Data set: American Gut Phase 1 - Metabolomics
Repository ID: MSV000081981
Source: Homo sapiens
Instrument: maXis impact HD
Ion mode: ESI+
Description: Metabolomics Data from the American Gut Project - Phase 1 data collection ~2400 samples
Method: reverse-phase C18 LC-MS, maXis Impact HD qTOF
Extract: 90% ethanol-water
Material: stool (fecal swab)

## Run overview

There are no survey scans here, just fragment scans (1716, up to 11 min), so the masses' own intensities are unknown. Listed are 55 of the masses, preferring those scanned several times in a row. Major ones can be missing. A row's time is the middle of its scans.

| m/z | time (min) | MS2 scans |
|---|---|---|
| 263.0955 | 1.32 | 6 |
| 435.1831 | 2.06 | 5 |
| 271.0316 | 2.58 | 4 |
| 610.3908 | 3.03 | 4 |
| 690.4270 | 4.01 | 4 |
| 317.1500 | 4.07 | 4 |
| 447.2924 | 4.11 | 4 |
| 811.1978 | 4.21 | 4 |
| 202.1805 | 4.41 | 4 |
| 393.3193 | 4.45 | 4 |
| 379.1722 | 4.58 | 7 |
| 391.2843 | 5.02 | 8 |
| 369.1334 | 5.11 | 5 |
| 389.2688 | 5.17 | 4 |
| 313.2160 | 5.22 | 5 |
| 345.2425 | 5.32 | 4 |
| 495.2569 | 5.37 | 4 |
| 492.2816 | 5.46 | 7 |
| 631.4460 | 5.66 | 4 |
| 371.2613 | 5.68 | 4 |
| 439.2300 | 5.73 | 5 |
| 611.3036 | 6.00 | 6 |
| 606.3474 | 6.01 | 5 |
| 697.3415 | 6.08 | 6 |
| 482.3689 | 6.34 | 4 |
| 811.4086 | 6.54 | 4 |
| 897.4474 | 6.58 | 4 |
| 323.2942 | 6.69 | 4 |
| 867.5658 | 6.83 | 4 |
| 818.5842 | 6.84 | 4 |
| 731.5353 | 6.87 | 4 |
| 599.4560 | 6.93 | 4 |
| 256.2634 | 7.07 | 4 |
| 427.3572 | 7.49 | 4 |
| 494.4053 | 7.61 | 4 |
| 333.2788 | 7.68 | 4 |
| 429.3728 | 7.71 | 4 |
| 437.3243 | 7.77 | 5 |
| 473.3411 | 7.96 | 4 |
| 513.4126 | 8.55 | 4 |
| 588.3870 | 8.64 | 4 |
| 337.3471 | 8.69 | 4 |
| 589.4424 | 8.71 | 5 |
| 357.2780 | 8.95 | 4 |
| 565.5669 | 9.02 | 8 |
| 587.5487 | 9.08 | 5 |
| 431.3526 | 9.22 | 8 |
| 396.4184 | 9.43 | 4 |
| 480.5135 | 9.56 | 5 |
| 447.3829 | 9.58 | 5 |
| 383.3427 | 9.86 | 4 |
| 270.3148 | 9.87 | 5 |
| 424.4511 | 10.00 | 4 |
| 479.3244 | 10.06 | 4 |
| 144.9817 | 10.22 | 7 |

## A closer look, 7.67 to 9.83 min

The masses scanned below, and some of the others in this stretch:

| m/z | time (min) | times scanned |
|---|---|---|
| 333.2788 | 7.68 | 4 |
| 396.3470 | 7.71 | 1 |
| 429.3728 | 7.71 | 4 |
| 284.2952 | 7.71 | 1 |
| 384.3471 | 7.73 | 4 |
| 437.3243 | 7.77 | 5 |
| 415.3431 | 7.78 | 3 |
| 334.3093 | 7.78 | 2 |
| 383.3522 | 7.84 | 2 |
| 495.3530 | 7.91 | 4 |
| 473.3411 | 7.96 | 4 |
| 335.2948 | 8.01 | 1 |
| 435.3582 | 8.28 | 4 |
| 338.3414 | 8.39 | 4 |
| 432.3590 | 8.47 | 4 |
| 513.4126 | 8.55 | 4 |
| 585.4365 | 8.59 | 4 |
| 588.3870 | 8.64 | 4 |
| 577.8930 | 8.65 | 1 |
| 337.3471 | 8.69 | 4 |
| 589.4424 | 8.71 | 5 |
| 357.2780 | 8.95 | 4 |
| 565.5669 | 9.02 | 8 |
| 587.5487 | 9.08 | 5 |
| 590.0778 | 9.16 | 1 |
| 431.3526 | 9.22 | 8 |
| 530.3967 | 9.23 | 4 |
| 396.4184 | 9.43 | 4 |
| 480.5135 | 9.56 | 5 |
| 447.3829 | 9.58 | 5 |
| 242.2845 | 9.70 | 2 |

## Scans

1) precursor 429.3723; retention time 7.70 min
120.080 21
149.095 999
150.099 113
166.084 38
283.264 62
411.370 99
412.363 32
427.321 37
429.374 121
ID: Best ion formula, uncertain: C29H49O2+. This scan alone may not settle the call.
Peak assignments: 149.095: C10H13O+; 283.264: C18H35O2+ (loss of C11H14); 429.374: precursor

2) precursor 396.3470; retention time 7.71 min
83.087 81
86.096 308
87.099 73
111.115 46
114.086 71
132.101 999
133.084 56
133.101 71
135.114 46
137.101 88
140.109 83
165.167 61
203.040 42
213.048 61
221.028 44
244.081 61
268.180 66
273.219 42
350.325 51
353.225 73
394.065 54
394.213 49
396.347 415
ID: Likely the lipid FA 18:1 amide of leucine (C24H45NO3, [M+H]+).
Peak assignments: 86.096: C5H12N+; 132.101: C6H14NO2+; 133.101: C10H13+; 396.347: precursor

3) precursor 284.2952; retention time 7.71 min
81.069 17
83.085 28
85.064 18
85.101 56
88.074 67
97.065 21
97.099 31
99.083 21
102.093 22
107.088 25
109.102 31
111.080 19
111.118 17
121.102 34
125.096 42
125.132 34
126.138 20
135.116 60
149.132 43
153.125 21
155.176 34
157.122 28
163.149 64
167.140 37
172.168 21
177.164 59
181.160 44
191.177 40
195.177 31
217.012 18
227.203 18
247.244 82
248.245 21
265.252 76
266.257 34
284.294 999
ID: Best ion formula, uncertain: C18H38NO+.

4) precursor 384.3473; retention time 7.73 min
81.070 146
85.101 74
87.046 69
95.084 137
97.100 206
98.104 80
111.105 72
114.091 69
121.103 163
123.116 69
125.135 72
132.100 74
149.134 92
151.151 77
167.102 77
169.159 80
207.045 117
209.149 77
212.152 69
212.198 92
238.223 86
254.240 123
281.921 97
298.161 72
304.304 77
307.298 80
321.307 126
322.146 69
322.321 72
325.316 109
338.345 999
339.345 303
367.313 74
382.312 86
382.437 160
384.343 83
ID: The ion is C23H46NO3+.

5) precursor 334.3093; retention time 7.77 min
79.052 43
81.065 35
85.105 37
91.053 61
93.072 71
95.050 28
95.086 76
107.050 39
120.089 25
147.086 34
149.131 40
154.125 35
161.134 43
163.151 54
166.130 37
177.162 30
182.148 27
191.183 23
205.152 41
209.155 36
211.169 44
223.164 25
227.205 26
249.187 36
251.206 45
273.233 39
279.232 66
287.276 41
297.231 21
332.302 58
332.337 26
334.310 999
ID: Best ion formula, uncertain: C22H40NO+. This scan alone may not settle the call.

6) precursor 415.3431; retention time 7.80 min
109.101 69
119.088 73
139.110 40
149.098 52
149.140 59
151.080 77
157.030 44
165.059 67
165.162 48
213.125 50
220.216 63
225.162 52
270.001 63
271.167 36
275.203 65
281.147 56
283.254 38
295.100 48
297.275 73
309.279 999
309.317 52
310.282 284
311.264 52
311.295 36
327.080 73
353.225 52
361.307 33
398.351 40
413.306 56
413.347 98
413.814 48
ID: Likely 2-[2-(2-hydroxyethoxy)ethoxy]ethyl (Z)-octadec-9-enoate, CCCCCCCCC=CCCCCCCCC(=O)OCCOCCOCCO or a close isomer (C24H46O5, [M+H]+).
Peak assignments: 109.101: C8H13+; 225.162: C17H21+; 309.279: C20H37O2+ (loss of C4H10O3)

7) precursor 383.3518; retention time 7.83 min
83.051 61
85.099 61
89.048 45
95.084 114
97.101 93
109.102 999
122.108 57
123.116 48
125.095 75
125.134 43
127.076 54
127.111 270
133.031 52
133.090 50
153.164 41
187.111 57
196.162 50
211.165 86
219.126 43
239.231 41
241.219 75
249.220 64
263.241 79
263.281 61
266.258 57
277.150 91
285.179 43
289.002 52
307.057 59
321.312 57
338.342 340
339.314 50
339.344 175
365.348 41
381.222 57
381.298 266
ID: Best ion formula, uncertain: C24H47O3+.
Peak assignments: 97.101: C7H13+; 109.102: C8H13+; 123.116: C9H15+; 125.095: C8H13O+; 127.111: C8H15O+; 153.164: C11H21+
Possible structures for C24H46O3 [M+H]+ (probability): 4-(oxolan-2-yl)butan-2-yl hexadecanoate, CCCCCCCCCCCCCCCC(=O)OC(C)CCC1CCCO1 15%; other 85%

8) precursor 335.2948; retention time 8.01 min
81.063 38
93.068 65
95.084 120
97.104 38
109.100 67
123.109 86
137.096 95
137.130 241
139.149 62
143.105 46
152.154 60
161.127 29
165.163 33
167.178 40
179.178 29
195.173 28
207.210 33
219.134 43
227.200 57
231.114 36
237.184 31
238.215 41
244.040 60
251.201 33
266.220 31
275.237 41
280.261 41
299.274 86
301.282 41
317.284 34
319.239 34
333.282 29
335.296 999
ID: The ion is C22H39O2+.

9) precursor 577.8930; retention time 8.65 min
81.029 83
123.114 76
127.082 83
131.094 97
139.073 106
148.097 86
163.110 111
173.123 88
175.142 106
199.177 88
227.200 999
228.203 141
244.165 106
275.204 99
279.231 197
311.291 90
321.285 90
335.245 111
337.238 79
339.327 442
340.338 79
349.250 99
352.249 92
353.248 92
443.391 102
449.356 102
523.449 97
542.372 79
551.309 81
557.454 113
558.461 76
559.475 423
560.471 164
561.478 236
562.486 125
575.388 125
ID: Low-mass fragments fit 148.097 C6H14NO3+.

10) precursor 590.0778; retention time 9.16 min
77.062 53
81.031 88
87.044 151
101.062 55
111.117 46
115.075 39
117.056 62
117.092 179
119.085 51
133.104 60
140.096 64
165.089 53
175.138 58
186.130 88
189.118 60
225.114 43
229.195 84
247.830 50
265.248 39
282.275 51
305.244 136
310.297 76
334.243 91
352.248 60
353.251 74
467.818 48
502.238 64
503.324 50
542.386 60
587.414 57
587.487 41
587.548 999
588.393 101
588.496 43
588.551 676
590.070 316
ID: Low-mass fragments fit 119.085 C9H11+, 87.044 C4H7O2+.

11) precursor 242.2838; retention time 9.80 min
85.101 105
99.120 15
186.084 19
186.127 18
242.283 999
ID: The ion is C16H36N+.
Peak assignments: 85.101: C6H13+ (loss of C10H23N); 242.283: precursor

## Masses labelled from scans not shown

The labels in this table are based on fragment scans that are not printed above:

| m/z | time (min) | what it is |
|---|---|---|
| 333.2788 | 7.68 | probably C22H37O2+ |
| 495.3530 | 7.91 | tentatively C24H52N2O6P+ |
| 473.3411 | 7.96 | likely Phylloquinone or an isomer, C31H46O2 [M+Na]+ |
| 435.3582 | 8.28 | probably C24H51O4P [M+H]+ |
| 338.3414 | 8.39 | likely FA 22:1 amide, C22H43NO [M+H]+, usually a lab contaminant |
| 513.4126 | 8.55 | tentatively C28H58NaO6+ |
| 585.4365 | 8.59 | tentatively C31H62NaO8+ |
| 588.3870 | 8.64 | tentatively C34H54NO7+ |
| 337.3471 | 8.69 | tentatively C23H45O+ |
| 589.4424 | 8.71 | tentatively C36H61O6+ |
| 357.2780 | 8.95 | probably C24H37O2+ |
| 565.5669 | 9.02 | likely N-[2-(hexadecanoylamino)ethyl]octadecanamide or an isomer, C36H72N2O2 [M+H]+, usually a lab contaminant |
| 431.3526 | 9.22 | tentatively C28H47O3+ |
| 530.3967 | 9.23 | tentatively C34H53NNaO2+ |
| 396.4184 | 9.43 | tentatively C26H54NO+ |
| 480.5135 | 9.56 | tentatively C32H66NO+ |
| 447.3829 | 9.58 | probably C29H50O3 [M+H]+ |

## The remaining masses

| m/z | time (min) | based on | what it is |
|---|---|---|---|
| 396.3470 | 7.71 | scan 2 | likely FA 18:1 amide of leucine, C24H45NO3 [M+H]+ |
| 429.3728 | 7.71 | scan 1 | tentatively C29H49O2+ |
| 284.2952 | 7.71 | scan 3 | tentatively C18H38NO+ |
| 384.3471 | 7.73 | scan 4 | probably C23H46NO3+ |
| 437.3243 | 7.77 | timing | probably [M+Na]+ of the molecule that gives 415.3431 (C24H46O5), usually a lab contaminant |
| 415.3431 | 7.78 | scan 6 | likely 2-[2-(2-hydroxyethoxy)ethoxy]ethyl (Z)-octadec-9-enoate or an isomer, C24H46O5 [M+H]+, usually a lab contaminant |
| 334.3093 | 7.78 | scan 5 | tentatively C22H40NO+ |
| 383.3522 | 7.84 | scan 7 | tentatively C24H47O3+ |
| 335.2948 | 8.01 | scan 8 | probably C22H39O2+ |
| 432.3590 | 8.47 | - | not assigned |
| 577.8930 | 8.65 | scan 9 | not assigned |
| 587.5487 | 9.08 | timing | probably [M+Na]+ of the molecule that gives 565.5669 (likely N-[2-(hexadecanoylamino)ethyl]octadecanamide or an isomer), usually a lab contaminant |
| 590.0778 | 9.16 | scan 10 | not assigned |
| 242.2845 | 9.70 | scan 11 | C16H36N+ |

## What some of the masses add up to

- At 7.78 min, 2 masses probably come from one molecule, likely 2-[2-(2-hydroxyethoxy)ethoxy]ethyl (Z)-octadec-9-enoate or an isomer (C24H46O5), usually a lab contaminant: 415.3431 [M+H]+ and 437.3243 [M+Na]+.
- At 9.02 min, 2 masses probably come from one molecule, likely N-[2-(hexadecanoylamino)ethyl]octadecanamide or an isomer (C36H72N2O2), usually a lab contaminant: 565.5669 [M+H]+ and 587.5487 [M+Na]+.